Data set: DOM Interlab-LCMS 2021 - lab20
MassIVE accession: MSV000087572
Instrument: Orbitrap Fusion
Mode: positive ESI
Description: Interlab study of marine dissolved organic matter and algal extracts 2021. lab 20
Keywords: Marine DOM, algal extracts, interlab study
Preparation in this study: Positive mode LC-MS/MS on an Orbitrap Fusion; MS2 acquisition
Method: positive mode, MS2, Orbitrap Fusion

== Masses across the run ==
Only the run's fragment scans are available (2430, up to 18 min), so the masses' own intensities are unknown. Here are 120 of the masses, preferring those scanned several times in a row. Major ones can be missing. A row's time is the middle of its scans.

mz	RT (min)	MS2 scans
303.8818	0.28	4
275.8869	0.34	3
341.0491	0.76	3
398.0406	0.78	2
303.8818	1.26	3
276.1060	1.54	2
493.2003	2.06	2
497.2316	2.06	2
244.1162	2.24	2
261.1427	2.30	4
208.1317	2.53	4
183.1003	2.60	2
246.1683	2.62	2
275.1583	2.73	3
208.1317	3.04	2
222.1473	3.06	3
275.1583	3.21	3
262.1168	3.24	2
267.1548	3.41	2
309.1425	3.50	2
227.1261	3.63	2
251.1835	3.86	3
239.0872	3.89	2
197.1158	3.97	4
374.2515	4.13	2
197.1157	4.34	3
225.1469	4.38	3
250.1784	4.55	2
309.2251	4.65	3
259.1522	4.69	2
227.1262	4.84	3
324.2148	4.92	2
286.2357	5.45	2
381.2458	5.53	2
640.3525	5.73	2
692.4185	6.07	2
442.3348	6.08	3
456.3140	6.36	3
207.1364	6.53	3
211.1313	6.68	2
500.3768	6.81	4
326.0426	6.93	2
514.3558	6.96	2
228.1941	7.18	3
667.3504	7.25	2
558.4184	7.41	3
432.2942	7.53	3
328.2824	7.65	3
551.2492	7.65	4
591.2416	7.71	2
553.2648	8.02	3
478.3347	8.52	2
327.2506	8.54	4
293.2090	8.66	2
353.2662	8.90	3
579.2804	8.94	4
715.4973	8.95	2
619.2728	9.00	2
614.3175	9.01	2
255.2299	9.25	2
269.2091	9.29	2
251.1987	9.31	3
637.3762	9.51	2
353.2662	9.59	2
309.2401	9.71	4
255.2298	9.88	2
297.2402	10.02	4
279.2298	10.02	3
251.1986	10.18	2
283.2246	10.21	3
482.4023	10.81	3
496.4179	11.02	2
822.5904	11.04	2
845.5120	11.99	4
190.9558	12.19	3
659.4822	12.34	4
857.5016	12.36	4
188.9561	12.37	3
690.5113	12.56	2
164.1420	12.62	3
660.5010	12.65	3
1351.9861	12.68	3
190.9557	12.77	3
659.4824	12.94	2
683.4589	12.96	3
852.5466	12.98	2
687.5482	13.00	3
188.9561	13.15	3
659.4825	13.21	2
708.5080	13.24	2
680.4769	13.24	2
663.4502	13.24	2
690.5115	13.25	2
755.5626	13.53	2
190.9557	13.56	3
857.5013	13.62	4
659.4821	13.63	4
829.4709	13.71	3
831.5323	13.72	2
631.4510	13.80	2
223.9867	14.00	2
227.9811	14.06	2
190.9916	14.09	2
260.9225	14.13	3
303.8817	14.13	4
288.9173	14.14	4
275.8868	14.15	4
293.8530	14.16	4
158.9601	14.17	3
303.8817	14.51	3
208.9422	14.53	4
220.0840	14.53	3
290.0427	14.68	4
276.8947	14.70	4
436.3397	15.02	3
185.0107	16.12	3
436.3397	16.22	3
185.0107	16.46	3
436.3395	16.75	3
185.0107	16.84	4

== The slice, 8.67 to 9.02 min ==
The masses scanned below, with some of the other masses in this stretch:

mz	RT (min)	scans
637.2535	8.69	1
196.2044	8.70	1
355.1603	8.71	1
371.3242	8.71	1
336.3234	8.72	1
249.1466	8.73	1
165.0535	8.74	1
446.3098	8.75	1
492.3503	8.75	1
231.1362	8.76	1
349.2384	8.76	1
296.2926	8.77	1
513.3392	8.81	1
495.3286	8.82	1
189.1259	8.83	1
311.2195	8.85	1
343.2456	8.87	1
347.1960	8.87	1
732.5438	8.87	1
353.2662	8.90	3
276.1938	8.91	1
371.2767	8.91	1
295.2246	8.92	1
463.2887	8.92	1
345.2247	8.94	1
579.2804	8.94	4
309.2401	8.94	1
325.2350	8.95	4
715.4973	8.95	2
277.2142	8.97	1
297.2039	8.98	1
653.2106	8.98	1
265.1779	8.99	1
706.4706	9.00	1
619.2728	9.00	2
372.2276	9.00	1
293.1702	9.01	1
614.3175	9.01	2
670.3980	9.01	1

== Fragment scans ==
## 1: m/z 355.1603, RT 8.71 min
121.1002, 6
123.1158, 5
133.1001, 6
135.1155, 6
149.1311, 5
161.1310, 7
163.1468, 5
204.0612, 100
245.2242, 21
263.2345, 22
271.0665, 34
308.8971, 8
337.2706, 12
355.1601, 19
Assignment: [M+Na]+ of C18H24N2O4: Isoxaben, CCC(C)(CC)c1cc(NC(=O)c2c(OC)cccc2OC)on1, or an isomer much like it.
Possible structures for C18H24N2O4 [M+Na]+ (probability): Isoxaben, CCC(C)(CC)c1cc(NC(=O)c2c(OC)cccc2OC)on1 (0.13); not listed (0.87)
Assigned peaks: 121.1002 C9H13+; 123.1158 C9H15+; 133.1001 C10H13+; 135.1155 C10H15+; 149.1311 C11H17+; 161.1310 C12H17+; 163.1468 C12H19+; 204.0612 C9H11NNaO3+; 271.0665 C12H12N2NaO4+ (loss of C6H12); 355.1601 precursor

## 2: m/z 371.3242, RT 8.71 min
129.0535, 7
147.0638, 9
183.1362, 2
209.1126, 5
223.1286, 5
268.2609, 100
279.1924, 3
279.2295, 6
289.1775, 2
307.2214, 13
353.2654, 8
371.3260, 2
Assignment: The ion is C21H43N2O3+.
Assigned peaks: 129.0535 C6H9O3+; 268.2609 C17H34NO+; 279.2295 C18H31O2+; 371.3260 precursor

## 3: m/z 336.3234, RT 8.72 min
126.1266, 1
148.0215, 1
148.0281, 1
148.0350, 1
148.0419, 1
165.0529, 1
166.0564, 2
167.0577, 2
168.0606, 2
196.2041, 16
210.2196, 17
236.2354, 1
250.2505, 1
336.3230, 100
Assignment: The ion is C22H42NO+.
Assigned peaks: 126.1266 C8H16N+; 196.2041 C13H26N+; 210.2196 C14H28N+; 236.2354 C16H30N+; 250.2505 C17H32N+ (loss of C5H10O); 336.3230 precursor

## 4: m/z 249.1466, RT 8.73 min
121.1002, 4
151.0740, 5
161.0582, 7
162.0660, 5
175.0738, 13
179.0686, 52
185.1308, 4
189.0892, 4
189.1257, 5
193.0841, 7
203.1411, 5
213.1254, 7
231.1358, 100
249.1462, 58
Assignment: C15H21O3+; most likely C15H20O3 as [M+H]+. No structure assigned.
Assigned peaks: 151.0740 C9H11O2+ (loss of C6H10O); 161.0582 C10H9O2+ (loss of C5H12O); 175.0738 C11H11O2+ (loss of C4H10O); 179.0686 C10H11O3+ (loss of C5H10); 189.1257 C13H17O+ (loss of C2H4O2); 193.0841 C11H13O3+ (loss of C4H8); 203.1411 C14H19O+ (loss of CH2O2); 213.1254 C15H17O+ (loss of 2 H2O); 231.1358 C15H19O2+ (loss of H2O); 249.1462 precursor

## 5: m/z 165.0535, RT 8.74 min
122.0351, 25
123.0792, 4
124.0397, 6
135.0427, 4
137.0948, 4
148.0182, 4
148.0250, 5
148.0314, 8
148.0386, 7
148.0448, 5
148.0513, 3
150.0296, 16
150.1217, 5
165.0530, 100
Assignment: Best ion formula, uncertain: C9H9O3+.

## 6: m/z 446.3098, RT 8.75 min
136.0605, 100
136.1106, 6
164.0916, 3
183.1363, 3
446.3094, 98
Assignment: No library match. Formula candidates: C24H40N5O3+ 0.39. Low-mass fragments fit 136.1106 C9H14N+, 136.0605 C5H6N5+.

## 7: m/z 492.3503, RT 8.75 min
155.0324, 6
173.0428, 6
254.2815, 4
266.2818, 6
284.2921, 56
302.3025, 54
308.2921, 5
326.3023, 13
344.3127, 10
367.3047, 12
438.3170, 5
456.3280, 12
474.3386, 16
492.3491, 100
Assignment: Formula only (level 4): C25H49NO8, [M+H]+.
Assigned peaks: 155.0324 C7H7O4+; 173.0428 C7H9O5+; 254.2815 C17H36N+; 266.2818 C18H36N+; 284.2921 C18H38NO+; 302.3025 C18H40NO2+; 308.2921 C20H38NO+; 326.3023 C20H40NO2+; 344.3127 C20H42NO3+; 438.3170 C25H44NO5+ (loss of 3 H2O); 456.3280 C25H46NO6+ (loss of 2 H2O); 474.3386 C25H48NO7+ (loss of H2O); 492.3491 precursor

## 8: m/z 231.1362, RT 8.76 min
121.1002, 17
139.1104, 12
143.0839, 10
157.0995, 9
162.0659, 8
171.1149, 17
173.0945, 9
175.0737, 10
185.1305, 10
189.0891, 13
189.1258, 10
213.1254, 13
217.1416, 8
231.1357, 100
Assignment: The ion is C15H19O2+.
Assigned peaks: 121.1002 C9H13+; 139.1104 C9H15O+ (loss of C6H4O); 143.0839 C11H11+ (loss of C4H8O2); 157.0995 C12H13+ (loss of C3H6O2); 162.0659 C10H10O2+•; 171.1149 C13H15+ (loss of C2H4O2); 173.0945 C12H13O+ (loss of C3H6O); 175.0737 C11H11O2+ (loss of C4H8); 185.1305 C14H17+ (loss of CH2O2); 189.0891 C12H13O2+ (loss of C3H6); 189.1258 C13H17O+ (loss of C2H2O); 213.1254 C15H17O+ (loss of H2O); 231.1357 precursor

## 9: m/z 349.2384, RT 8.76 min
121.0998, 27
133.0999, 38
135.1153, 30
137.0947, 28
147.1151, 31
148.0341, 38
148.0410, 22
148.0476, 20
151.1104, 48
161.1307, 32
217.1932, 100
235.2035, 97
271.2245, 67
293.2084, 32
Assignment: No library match. Formula candidates: C18H37O4S+ 0.67. Top candidate: [M+H]+ of C18H36O4S. Under C18H37O4S+: assigned product ions: 271.2245 C16H31O3+, 235.2035 C16H27O+, 217.1932 C16H25+, 161.1307 C12H17+, 151.1104 C10H15O+, 147.1151 C11H15+, 137.0947 C9H13O+, 135.1153 C10H15+, 133.0999 C10H13+, 121.0998 C9H13+.

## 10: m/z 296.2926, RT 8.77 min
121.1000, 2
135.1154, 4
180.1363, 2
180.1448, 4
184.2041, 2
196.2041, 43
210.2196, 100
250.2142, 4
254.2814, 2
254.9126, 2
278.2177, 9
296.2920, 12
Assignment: Best ion formula, uncertain: C19H38NO+.
Assigned peaks: 135.1154 C10H15+; 196.2041 C13H26N+; 210.2196 C14H28N+ (loss of C5H10O); 296.2920 precursor

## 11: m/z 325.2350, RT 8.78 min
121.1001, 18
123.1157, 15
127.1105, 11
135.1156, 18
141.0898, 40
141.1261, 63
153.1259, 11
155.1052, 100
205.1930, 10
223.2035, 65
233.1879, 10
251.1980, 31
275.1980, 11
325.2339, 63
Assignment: Best ion formula, uncertain: C19H33O4+.
Assigned peaks: 121.1001 C9H13+; 123.1157 C9H15+; 127.1105 C8H15O+; 135.1156 C10H15+; 141.0898 C8H13O2+; 141.1261 C9H17O+; 153.1259 C10H17O+; 155.1052 C9H15O2+; 205.1930 C15H25+; 223.2035 C15H27O+; 233.1879 C16H25O+ (loss of C3H8O3); 251.1980 C16H27O2+ (loss of C3H6O2); 275.1980 C18H27O2+; 325.2339 precursor

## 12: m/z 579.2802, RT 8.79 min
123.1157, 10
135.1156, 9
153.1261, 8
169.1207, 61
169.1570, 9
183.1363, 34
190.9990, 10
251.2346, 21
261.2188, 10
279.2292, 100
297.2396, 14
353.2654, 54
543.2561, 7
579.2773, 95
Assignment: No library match. Formula candidates: C28H43N4O7S+ 0.32. Low-mass fragments fit 169.1570 C11H21O+, 169.1207 C10H17O2+, 153.1261 C10H17O+, 135.1156 C10H15+, 123.1157 C9H15+.

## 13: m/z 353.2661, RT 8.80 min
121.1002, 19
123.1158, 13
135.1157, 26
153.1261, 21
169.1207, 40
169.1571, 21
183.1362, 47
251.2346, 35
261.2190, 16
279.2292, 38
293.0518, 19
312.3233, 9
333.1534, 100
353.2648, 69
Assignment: The ion is C21H37O4+. A better scan would help confirm this.
Assigned peaks: 121.1002 C9H13+; 123.1158 C9H15+; 135.1157 C10H15+; 153.1261 C10H17O+; 169.1207 C10H17O2+; 169.1571 C11H21O+; 183.1362 C11H19O2+; 251.2346 C17H31O+; 261.2190 C18H29O+ (loss of C3H8O3); 279.2292 C18H31O2+ (loss of C3H6O2); 353.2648 precursor

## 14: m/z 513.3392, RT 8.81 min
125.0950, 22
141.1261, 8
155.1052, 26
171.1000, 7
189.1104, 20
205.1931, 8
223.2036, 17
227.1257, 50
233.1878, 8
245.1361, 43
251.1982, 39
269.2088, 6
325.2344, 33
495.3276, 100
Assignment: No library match. Formula candidates: C28H49O8+ 0.83. Top candidate: [M+H]+ of C28H48O8. Under C28H49O8+: assigned ions: 495.3276 C28H47O7+, 325.2344 C19H33O4+, 269.2088 C16H29O3+, 251.1982 C16H27O2+, 245.1361 C12H21O5+, 233.1878 C16H25O+, 227.1257 C12H19O4+, 223.2036 C15H27O+, 205.1931 C15H25+, 189.1104 C9H17O4+, 171.1000 C9H15O3+, 155.1052 C9H15O2+, 141.1261 C9H17O+, 125.0950 C8H13O+. Mass differences fit H2O to 495.3276.

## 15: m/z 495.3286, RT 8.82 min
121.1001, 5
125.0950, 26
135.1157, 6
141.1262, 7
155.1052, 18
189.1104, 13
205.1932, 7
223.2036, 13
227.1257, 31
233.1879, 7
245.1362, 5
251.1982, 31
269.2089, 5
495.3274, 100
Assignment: The ion is best explained as C28H47O7+.
Assigned peaks: 121.1001 C9H13+; 125.0950 C8H13O+; 135.1157 C10H15+; 141.1262 C9H17O+; 155.1052 C9H15O2+; 189.1104 C9H17O4+; 205.1932 C15H25+; 223.2036 C15H27O+; 227.1257 C12H19O4+; 233.1879 C16H25O+; 245.1362 C12H21O5+; 251.1982 C16H27O2+; 269.2089 C16H29O3+; 495.3274 precursor

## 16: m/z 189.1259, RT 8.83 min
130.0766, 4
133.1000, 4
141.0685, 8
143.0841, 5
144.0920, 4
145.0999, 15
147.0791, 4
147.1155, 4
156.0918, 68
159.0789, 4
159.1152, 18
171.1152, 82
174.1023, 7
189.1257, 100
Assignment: The ion is C13H17O+.
Assigned peaks: 133.1000 C10H13+ (loss of C3H4O); 141.0685 C11H9+; 143.0841 C11H11+ (loss of C2H6O); 145.0999 C11H13+ (loss of C2H4O); 147.0791 C10H11O+ (loss of C3H6); 147.1155 C11H15+ (loss of C2H2O); 156.0918 C12H12+•; 159.0789 C11H11O+ (loss of C2H6); 159.1152 C12H15+ (loss of CH2O); 171.1152 C13H15+ (loss of H2O); 189.1257 precursor

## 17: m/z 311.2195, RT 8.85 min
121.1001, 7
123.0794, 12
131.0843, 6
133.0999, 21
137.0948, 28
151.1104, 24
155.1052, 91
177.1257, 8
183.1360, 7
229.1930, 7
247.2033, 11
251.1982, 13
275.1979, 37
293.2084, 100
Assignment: The ion is C18H31O4+. May be an in-source fragment.
Assigned peaks: 121.1001 C9H13+; 123.0794 C8H11O+; 131.0843 C10H11+; 133.0999 C10H13+; 137.0948 C9H13O+; 151.1104 C10H15O+; 155.1052 C9H15O2+; 177.1257 C12H17O+; 183.1360 C11H19O2+; 229.1930 C17H25+; 247.2033 C17H27O+ (loss of CH2O2 + H2O); 251.1982 C16H27O2+ (loss of C2H4O2); 275.1979 C18H27O2+ (loss of 2 H2O); 293.2084 C18H29O3+ (loss of H2O)

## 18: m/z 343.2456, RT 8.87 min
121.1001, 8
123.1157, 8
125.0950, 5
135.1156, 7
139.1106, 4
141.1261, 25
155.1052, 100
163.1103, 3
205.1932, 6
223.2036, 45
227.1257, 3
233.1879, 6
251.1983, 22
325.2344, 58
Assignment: Tentatively the lipid MG 16:2;O (C19H34O5, [M+H]+).
Assigned peaks: 121.1001 C9H13+; 123.1157 C9H15+; 125.0950 C8H13O+; 135.1156 C10H15+; 141.1261 C9H17O+; 155.1052 C9H15O2+; 205.1932 C15H25+; 223.2036 C15H27O+; 233.1879 C16H25O+; 251.1983 C16H27O2+ (loss of C3H8O3); 325.2344 C19H33O4+ (loss of H2O)

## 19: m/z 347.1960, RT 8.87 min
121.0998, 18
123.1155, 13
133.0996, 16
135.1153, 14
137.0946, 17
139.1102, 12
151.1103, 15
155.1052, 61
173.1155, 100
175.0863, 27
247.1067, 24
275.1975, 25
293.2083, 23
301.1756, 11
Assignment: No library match. Formula candidates: C17H32O5P+ 0.17. Low-mass fragments fit 173.1155 C9H17O3+, 155.1052 C9H15O2+, 151.1103 C10H15O+, 139.1102 C9H15O+, 137.0946 C9H13O+, 135.1153 C10H15+, 133.0996 C10H13+, 123.1155 C9H15+, 121.0998 C9H13+.

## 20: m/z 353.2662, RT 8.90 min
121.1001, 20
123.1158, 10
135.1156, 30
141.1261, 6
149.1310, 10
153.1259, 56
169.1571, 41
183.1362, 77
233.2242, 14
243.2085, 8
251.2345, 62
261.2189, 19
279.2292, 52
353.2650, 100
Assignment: The ion is C21H37O4+.
Assigned peaks: 121.1001 C9H13+; 123.1158 C9H15+; 135.1156 C10H15+; 141.1261 C9H17O+; 149.1310 C11H17+; 153.1259 C10H17O+; 169.1571 C11H21O+; 183.1362 C11H19O2+; 233.2242 C17H29+; 243.2085 C18H27+; 251.2345 C17H31O+; 261.2189 C18H29O+ (loss of C3H8O3); 279.2292 C18H31O2+ (loss of C3H6O2); 353.2650 precursor

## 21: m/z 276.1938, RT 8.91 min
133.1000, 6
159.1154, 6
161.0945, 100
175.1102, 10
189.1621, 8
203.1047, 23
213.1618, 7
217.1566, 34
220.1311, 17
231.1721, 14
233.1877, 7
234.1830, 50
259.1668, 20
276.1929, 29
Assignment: The ion is C17H26NO2+.
Assigned peaks: 133.1000 C10H13+; 159.1154 C12H15+; 161.0945 C11H13O+; 175.1102 C12H15O+; 189.1621 C14H21+ (loss of C3H5NO2); 203.1047 C13H15O2+ (loss of C4H11N); 213.1618 C16H21+ (loss of CH5NO2); 217.1566 C15H21O+ (loss of C2H5NO); 220.1311 C13H18NO2+ (loss of C4H8); 231.1721 C16H23O+ (loss of CH3NO); 233.1877 C16H25O+ (loss of HNCO); 234.1830 C15H24NO+ (loss of C2H2O); 259.1668 C17H23O2+ (loss of NH3); 276.1929 precursor

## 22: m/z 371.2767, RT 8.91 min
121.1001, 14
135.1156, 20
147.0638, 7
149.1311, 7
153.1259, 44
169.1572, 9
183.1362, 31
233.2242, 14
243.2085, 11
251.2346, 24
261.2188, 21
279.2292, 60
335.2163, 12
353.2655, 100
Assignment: C21H39O5+; most likely C21H38O5 as [M+H]+. No structure assigned.
Assigned peaks: 121.1001 C9H13+; 135.1156 C10H15+; 147.0638 C6H11O4+; 149.1311 C11H17+; 153.1259 C10H17O+; 169.1572 C11H21O+; 183.1362 C11H19O2+; 233.2242 C17H29+; 243.2085 C18H27+; 251.2346 C17H31O+; 261.2188 C18H29O+; 279.2292 C18H31O2+ (loss of C3H8O3); 353.2655 C21H37O4+ (loss of H2O)

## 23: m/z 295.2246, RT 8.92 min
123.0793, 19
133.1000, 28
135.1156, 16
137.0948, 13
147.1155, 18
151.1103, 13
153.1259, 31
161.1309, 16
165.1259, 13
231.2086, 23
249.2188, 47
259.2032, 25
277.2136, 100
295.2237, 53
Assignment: The ion is C18H31O3+.
Assigned peaks: 123.0793 C8H11O+; 133.1000 C10H13+; 135.1156 C10H15+; 137.0948 C9H13O+; 147.1155 C11H15+; 151.1103 C10H15O+; 153.1259 C10H17O+; 161.1309 C12H17+; 165.1259 C11H17O+; 231.2086 C17H27+ (loss of CH2O2 + H2O); 249.2188 C17H29O+ (loss of CH2O2); 259.2032 C18H27O+ (loss of 2 H2O); 277.2136 C18H29O2+ (loss of H2O); 295.2237 precursor

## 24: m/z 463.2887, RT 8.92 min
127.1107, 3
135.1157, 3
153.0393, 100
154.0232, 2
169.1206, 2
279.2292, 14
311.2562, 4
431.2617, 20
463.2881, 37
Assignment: Best ion formula, uncertain: C24H39N4O5+.
Assigned peaks: 153.0393 C5H5N4O2+; 279.2292 C18H31O2+; 431.2617 C23H35N4O4+ (loss of CH4O); 463.2881 precursor

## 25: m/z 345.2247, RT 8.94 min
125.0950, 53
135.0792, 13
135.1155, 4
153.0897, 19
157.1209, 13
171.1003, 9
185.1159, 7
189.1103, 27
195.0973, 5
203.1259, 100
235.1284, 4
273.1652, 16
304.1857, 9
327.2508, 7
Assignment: C18H33O6+; most likely C18H32O6 as [M+H]+. No structure assigned.
Assigned peaks: 125.0950 C8H13O+; 135.0792 C9H11O+; 153.0897 C9H13O2+; 157.1209 C9H17O2+; 171.1003 C9H15O3+; 185.1159 C10H17O3+; 189.1103 C9H17O4+; 203.1259 C10H19O4+

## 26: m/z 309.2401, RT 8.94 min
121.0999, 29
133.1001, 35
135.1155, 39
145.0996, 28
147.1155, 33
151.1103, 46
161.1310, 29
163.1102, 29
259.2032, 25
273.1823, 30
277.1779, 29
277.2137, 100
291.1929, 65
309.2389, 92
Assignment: The ion is C19H33O3+.
Assigned peaks: 121.0999 C9H13+; 133.1001 C10H13+; 135.1155 C10H15+; 145.0996 C11H13+; 147.1155 C11H15+; 151.1103 C10H15O+; 161.1310 C12H17+; 163.1102 C11H15O+; 259.2032 C18H27O+; 277.2137 C18H29O2+ (loss of CH4O); 309.2389 precursor

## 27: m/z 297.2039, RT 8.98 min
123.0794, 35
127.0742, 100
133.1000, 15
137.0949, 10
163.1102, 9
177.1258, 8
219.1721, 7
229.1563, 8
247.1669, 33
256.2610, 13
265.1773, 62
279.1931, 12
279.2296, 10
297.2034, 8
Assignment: The ion is C17H29O4+.
Assigned peaks: 123.0794 C8H11O+; 127.0742 C7H11O2+; 133.1000 C10H13+; 137.0949 C9H13O+; 163.1102 C11H15O+; 177.1258 C12H17O+; 219.1721 C15H23O+ (loss of C2H6O3); 229.1563 C16H21O+; 247.1669 C16H23O2+; 265.1773 C16H25O3+ (loss of CH4O); 279.1931 C17H27O3+ (loss of H2O); 297.2034 precursor

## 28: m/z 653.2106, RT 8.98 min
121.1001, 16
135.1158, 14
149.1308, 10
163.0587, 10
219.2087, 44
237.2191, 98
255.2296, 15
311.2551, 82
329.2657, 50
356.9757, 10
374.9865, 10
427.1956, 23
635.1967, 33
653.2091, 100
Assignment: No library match. Formula candidates: C24H37N4O17+ 0.57; C27H42ClN2O12S+ 0.09. Top candidate: [M+H]+ of C24H36N4O17. Under C24H37N4O17+: peaks explained: 635.1967 C24H35N4O16+, 374.9865 C6H7N4O15+, 356.9757 C6H5N4O14+, 255.2296 C16H31O2+, 237.2191 C16H29O+, 219.2087 C16H27+, 163.0587 C6H11O5+, 149.1308 C11H17+, 135.1158 C10H15+, 121.1001 C9H13+.

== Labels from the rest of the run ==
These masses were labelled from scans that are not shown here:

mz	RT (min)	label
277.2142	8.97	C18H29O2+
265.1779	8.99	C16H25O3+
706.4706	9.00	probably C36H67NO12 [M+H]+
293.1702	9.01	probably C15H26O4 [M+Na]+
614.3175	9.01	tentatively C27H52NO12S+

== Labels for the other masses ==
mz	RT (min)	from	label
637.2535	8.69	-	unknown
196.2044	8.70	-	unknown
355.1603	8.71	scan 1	Isoxaben or an isomer, C18H24N2O4 [M+Na]+
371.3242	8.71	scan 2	C21H43N2O3+
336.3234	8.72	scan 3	C22H42NO+
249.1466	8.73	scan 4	probably C15H20O3 [M+H]+
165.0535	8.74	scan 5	tentatively C9H9O3+
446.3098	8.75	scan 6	unknown
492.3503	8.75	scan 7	probably C25H49NO8 [M+H]+
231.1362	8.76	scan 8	C15H19O2+
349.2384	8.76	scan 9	unknown
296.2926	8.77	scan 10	tentatively C19H38NO+
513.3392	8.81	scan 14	unknown
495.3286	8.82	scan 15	C28H47O7+
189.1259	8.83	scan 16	C13H17O+
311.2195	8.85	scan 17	C18H31O4+
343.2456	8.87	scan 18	tentatively MG 16:2;O, C19H34O5 [M+H]+
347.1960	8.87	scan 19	unknown
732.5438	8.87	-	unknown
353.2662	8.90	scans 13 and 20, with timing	probably [M+H-H2O]+ of the molecule that gives 371.2767 (C21H38O5)
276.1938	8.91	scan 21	C17H26NO2+
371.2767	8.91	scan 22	probably C21H38O5 [M+H]+
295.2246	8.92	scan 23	C18H31O3+
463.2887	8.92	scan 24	tentatively C24H39N4O5+
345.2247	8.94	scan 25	probably C18H32O6 [M+H]+
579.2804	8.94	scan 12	unknown
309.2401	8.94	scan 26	C19H33O3+
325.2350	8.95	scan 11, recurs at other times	tentatively C19H33O4+ (perhaps background, or a peak's tail)
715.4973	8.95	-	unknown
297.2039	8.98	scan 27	C17H29O4+
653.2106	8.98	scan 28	unknown
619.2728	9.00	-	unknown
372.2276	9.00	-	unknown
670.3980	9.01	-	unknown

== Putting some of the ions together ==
- At 8.91 min, 2 masses probably come from one molecule, C21H38O5: 371.2767 [M+H]+ and 353.2662 [M+H-H2O]+.